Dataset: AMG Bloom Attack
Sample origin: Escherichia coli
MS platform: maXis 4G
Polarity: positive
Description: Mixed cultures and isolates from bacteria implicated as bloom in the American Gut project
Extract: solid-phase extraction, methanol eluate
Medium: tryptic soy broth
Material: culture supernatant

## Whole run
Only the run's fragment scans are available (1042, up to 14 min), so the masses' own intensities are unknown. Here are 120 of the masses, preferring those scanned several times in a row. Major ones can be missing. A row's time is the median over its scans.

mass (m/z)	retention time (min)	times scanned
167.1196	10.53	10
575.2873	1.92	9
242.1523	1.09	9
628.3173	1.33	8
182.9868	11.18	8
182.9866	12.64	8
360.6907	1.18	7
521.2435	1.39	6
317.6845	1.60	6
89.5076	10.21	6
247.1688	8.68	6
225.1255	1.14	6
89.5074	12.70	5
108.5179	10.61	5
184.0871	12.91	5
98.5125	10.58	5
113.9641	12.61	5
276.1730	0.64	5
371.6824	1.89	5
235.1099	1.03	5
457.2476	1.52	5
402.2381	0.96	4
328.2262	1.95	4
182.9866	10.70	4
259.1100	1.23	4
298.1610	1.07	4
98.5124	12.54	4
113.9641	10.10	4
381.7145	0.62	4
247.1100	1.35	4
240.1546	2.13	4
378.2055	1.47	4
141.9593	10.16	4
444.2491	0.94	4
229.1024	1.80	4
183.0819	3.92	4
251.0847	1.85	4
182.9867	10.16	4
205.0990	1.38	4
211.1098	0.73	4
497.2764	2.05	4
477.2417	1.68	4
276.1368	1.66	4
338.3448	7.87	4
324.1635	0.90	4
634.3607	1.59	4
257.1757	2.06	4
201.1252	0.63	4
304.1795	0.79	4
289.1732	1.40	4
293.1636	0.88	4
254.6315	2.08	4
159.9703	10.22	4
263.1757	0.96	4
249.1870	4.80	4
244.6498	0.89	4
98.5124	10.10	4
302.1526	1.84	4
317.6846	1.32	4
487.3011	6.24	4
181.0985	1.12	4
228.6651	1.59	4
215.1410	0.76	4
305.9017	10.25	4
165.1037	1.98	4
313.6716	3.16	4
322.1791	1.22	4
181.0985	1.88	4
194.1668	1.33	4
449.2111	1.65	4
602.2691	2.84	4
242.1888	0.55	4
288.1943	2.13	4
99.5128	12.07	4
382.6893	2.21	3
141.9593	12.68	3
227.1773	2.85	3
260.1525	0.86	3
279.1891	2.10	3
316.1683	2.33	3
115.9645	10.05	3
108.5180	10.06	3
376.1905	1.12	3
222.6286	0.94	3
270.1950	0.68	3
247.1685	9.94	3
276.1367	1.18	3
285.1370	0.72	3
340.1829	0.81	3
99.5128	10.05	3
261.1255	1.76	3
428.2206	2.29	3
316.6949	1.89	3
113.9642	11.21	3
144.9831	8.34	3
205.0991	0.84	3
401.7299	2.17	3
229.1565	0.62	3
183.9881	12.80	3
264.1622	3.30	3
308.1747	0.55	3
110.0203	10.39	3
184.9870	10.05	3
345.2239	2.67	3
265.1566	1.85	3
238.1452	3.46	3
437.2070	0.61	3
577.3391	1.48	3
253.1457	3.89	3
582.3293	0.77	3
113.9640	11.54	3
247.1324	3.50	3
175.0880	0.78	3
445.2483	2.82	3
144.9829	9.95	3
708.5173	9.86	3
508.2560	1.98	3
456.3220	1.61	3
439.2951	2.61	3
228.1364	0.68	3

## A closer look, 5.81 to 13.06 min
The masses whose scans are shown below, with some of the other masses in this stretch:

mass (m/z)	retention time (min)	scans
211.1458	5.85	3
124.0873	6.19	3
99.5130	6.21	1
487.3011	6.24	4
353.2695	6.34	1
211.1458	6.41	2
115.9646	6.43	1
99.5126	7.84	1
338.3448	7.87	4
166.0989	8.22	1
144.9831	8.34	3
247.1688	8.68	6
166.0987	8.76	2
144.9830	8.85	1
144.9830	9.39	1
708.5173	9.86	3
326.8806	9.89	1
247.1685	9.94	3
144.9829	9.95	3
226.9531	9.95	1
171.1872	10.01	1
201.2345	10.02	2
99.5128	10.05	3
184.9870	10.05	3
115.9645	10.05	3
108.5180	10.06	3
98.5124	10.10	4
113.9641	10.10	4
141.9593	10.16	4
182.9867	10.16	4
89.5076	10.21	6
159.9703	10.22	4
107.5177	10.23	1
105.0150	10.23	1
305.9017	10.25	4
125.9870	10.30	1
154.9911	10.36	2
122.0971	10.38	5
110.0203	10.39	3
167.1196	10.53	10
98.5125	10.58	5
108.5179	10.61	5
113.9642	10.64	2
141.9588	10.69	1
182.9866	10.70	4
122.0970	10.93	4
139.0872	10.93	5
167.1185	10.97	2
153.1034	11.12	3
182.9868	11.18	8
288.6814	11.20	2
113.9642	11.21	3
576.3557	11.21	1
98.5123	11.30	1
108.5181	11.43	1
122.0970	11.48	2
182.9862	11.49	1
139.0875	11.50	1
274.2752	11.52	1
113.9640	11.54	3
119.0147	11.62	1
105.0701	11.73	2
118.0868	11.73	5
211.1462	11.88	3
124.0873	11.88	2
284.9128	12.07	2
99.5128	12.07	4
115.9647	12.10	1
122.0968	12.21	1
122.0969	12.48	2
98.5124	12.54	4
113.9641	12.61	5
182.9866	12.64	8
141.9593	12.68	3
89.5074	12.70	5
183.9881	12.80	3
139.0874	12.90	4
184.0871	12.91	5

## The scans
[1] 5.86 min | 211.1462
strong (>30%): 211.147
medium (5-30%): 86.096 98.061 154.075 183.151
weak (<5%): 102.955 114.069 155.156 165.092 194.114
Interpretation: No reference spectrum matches. Candidate ion formulas, none certain: C11H19N2O2+, score 0.09. Losses from the precursor: CO to 183.151. By mass alone: 98.061 C5H8NO+.

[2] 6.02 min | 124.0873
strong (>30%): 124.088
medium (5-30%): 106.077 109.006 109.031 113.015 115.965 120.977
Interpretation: Ion formula C6H10N3+; adduct and structure open. A better scan would help confirm this.

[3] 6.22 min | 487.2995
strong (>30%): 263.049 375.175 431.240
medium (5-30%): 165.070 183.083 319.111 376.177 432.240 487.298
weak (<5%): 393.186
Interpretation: [M+H]+ of C29H43O4P; best candidate, uncertain: CC(C)(C)c1cc2c(c(C(C)(C)C)c1)OP(=O)(O)Oc1c(cc(C(C)(C)C)cc1C(C)(C)C)C2. Estimated probability 0.55. Class: Organic phosphoric acids and derivatives.
Candidates for C29H43O4P [M+H]+, with the chance of each: CC(C)(C)c1cc2c(c(C(C)(C)C)c1)OP(=O)(O)Oc1c(cc(C(C)(C)C)cc1C(C)(C)C)C2: 0.55; COP1(=O)Oc2c(cc(C(C)(C)C)cc2C(C)(C)C)-c2cc(C(C)(C)C)cc(C(C)(C)C)c2O1: 0.03; CC(C)(C)c1cc(C(C)(C)C)c2cc1Cc1cc(c(C(C)(C)C)cc1C(C)(C)C)OP(=O)(O)O2: 0.03; not listed: 0.39
Peaks: 487.298 precursor; 375.175 C21H28O4P+; 319.111 C17H20O4P+; 165.070 C13H9+

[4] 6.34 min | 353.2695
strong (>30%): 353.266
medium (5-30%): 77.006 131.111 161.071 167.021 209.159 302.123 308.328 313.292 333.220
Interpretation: Best ion formula, uncertain: C19H38NaO4+. Another ion of the same compound would help confirm this.

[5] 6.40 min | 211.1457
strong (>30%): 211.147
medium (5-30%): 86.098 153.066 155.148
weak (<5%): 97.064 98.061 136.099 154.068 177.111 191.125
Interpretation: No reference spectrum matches. No formula scored well. By mass alone: 86.098 C5H12N+. Commonly read as 86.098 (leucine or isoleucine immonium), though other structures fit.

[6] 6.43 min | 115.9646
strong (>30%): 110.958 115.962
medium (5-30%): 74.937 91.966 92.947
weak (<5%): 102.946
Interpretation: Reads as inorganic or metal-containing ion. A better scan would help confirm this. Estimated probability 0.75.

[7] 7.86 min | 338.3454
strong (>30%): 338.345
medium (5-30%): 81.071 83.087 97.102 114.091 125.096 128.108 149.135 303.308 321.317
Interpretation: Likely formula C22H43NO ([M+H]+, ion C22H44NO+). Estimated probability 0.95. Class: Fatty Acyls.
Peaks: 338.345 precursor; 321.317 C22H41O+ (NH3 lost); 128.108 C7H14NO+; 125.096 C8H13O+; 114.091 C6H12NO+; 97.102 C7H13+; 81.071 C6H9+

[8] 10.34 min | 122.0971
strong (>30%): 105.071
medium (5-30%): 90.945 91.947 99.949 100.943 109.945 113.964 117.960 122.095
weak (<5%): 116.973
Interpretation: Ion formula C8H12N+; adduct and structure open. Estimated probability 0.98. Class: Benzene and substituted derivatives.
Peaks: 122.095 precursor; 105.071 C8H9+ (NH3 lost)

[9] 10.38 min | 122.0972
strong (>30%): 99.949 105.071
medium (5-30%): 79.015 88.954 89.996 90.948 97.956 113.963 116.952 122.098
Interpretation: Ion formula C8H12N+; adduct and structure open. Estimated probability 0.98.
Peaks: 105.071 C8H9+ (NH3 lost)

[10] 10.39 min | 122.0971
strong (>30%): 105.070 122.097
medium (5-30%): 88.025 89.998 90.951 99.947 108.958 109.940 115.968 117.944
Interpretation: Ion formula C8H12N+; adduct and structure open. Estimated probability 1.00.
Peaks: 122.097 precursor; 105.070 C8H9+ (NH3 lost)

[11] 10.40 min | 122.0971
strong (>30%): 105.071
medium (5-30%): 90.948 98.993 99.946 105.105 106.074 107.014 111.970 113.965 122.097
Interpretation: Ion formula C8H12N+; adduct and structure open. Estimated probability 0.98. Class: Benzene and substituted derivatives.
Peaks: 122.097 precursor; 105.071 C8H9+ (NH3 lost)

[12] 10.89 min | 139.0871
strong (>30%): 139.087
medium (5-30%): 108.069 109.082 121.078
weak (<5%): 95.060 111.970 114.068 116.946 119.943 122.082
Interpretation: Best ion formula, uncertain: C7H11N2O+.

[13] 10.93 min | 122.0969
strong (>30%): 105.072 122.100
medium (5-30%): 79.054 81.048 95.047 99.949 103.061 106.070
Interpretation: Ion formula C8H12N+; adduct and structure open. A better scan would help confirm this.

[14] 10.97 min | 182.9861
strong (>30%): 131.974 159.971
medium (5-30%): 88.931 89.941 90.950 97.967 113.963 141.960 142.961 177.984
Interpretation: Reads as inorganic or metal-containing ion. Estimated probability 0.80.

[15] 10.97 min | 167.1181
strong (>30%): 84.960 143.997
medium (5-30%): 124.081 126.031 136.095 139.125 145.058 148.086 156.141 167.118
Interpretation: Best ion formula, uncertain: C9H15N2O+. A better scan would help confirm this. Much of the strong signal is not assigned to this ion.

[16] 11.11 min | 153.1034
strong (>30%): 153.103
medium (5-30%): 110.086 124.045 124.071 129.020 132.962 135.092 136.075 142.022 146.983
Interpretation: Best ion formula, uncertain: C8H13N2O+. A better scan would help confirm this.

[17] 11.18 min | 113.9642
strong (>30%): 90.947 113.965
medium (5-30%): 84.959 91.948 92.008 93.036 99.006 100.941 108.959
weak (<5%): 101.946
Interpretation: Reads as inorganic or metal-containing ion. Estimated probability 0.80.

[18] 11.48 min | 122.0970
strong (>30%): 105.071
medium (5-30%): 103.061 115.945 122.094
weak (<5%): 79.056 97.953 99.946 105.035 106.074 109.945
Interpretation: Ion formula C8H12N+; adduct and structure open. A better scan would help confirm this. Estimated probability 0.97.
Peaks: 105.071 C8H9+ (NH3 lost)

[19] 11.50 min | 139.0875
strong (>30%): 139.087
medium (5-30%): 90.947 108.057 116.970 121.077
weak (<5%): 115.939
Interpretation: Best ion formula, uncertain: C7H11N2O+. A better scan would help confirm this.

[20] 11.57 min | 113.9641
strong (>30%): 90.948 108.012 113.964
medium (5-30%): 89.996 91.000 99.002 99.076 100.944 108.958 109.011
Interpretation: Reads as inorganic or metal-containing ion. Estimated probability 0.80.

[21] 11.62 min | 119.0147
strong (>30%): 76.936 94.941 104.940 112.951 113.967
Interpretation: Reads as inorganic or metal-containing ion. A better scan would help confirm this. Estimated probability 0.78.

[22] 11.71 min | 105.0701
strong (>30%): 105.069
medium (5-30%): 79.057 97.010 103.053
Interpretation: Ion formula C8H9+; adduct and structure open. A better scan would help confirm this.

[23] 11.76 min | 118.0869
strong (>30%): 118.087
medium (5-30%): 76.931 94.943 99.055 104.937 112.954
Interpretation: Best ion formula, uncertain: C5H12NO2+.

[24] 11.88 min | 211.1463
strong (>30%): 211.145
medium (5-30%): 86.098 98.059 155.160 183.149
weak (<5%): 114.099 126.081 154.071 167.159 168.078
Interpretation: Ion formula C11H19N2O2+; adduct and structure open. A better scan would help confirm this.

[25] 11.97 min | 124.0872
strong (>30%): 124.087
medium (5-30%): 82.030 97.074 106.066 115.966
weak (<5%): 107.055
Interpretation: Best ion formula, uncertain: C6H10N3+.

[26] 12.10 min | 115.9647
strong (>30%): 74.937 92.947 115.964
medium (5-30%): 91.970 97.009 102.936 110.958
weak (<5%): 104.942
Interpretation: Reads as inorganic or metal-containing ion. Estimated probability 0.80.

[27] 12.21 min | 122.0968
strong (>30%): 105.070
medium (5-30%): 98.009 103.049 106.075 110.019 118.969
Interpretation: Ion formula C8H12N+; adduct and structure open. A better scan would help confirm this. Estimated probability 0.98.
Peaks: 105.070 C8H9+ (NH3 lost)

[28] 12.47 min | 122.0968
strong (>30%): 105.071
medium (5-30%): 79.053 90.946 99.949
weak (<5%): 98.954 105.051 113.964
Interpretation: Ion formula C8H12N+; adduct and structure open. Estimated probability 1.00.
Peaks: 105.071 C8H9+ (NH3 lost); 79.053 C6H7+ (C2H5N lost)

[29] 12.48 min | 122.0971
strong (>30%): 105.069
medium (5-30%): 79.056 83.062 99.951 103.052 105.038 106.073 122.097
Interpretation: Ion formula C8H12N+; adduct and structure open. Estimated probability 1.00.
Peaks: 122.097 precursor; 105.069 C8H9+ (NH3 lost); 79.056 C6H7+ (C2H5N lost)

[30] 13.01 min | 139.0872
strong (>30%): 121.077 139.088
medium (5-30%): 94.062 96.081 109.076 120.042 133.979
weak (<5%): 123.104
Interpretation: Likely formula C7H10N2O ([M+H]+, ion C7H11N2O+). Estimated probability 0.93.
Candidates for C7H10N2O [M+H]+, with the chance of each: 3-cyclopropyl-4,5-dihydro-1H-pyrazole-5-carbaldehyde, O=CC1CC(C2CC2)=NN1: 0.20; 3-(2-methyl-1H-imidazol-5-yl)prop-2-en-1-ol, Cc1ncc(C=CCO)[nH]1: 0.11; (5-ethenyl-1-methylimidazol-2-yl)methanol, C=Cc1cnc(CO)n1C: 0.11; (4-amino-5-methyl-3-pyridinyl)methanol, Cc1cncc(CO)c1N: 0.07; not listed: 0.51
Peaks: 139.088 precursor; 121.077 C7H9N2+ (H2O lost); 109.076 C6H9N2+ (CH2O lost); 96.081 C6H10N+ (HNCO lost)

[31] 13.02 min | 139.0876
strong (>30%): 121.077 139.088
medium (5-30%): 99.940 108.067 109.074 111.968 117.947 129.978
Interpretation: Ion formula C7H11N2O+; adduct and structure open. Estimated probability 1.00.
Peaks: 139.088 precursor; 121.077 C7H9N2+ (H2O lost); 109.074 C6H9N2+ (CH2O lost)

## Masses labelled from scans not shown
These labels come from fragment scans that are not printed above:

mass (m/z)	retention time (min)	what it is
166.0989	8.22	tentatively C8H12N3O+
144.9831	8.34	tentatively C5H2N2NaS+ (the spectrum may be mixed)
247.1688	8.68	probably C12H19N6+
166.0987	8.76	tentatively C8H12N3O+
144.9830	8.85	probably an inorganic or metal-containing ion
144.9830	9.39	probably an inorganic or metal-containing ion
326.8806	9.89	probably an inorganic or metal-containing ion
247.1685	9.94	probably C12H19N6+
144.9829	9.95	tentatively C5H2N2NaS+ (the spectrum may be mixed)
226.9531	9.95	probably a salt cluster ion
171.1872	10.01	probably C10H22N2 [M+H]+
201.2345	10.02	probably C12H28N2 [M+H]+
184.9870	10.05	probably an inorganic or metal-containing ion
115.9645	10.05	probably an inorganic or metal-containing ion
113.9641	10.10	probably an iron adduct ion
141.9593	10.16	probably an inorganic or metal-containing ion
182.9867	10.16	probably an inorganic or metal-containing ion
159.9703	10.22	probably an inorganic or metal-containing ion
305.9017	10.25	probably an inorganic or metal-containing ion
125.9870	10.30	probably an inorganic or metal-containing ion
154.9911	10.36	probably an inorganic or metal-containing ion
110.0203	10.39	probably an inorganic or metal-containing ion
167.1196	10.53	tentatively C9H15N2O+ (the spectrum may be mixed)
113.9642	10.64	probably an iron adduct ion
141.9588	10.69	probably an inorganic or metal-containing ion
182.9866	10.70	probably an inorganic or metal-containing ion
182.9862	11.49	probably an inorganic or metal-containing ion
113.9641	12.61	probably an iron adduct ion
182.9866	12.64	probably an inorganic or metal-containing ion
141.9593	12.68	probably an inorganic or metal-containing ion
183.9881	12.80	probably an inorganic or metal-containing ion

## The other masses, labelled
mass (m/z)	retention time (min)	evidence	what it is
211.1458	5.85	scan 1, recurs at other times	unlabelled (perhaps background, or a peak's tail)
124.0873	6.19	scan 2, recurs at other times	probably C6H10N3+ (perhaps background, or a peak's tail)
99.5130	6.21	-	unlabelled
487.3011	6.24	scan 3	tentatively CC(C)(C)c1cc2c(c(C(C)(C)C)c1)OP(=O)(O)Oc1c(cc(C(C)(C)C)cc1C(C)(C)C)C2, C29H43O4P [M+H]+, usually a lab contaminant
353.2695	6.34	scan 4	tentatively C19H38NaO4+
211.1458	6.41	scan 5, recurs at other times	unlabelled (perhaps background, or a peak's tail)
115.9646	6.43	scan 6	probably an inorganic or metal-containing ion
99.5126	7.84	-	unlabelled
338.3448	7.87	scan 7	probably C22H43NO [M+H]+
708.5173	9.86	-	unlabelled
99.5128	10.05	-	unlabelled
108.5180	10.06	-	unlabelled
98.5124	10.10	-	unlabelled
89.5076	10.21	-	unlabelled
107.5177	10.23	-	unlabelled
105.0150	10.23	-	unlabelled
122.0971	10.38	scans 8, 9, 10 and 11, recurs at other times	C8H12N+ (perhaps background, or a peak's tail)
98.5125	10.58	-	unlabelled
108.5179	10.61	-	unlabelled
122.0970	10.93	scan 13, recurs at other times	probably C8H12N+ (perhaps background, or a peak's tail)
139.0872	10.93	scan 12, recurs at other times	tentatively C7H11N2O+ (perhaps background, or a peak's tail)
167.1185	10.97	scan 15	tentatively C9H15N2O+ (the spectrum may be mixed)
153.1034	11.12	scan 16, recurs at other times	tentatively C8H13N2O+ (perhaps background, or a peak's tail)
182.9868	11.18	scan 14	probably an inorganic or metal-containing ion
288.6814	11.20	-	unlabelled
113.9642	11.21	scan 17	probably an inorganic or metal-containing ion
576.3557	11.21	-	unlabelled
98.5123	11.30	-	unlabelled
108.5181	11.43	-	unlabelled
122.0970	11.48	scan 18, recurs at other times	probably C8H12N+ (perhaps background, or a peak's tail)
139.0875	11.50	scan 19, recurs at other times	tentatively C7H11N2O+ (perhaps background, or a peak's tail)
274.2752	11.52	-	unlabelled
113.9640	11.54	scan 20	probably an inorganic or metal-containing ion
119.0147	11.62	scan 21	probably an inorganic or metal-containing ion
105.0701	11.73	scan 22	probably C8H9+
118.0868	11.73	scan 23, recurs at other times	tentatively C5H12NO2+ (perhaps background, or a peak's tail)
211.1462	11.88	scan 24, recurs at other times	probably C11H19N2O2+ (perhaps background, or a peak's tail)
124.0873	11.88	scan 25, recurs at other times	tentatively C6H10N3+ (perhaps background, or a peak's tail)
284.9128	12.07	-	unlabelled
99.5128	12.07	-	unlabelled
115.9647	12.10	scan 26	probably an inorganic or metal-containing ion
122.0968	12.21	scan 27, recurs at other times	probably C8H12N+ (perhaps background, or a peak's tail)
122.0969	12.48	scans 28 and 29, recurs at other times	C8H12N+ (perhaps background, or a peak's tail)
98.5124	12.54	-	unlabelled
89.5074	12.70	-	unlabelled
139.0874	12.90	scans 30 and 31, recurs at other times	probably C7H10N2O [M+H]+ (perhaps background, or a peak's tail)
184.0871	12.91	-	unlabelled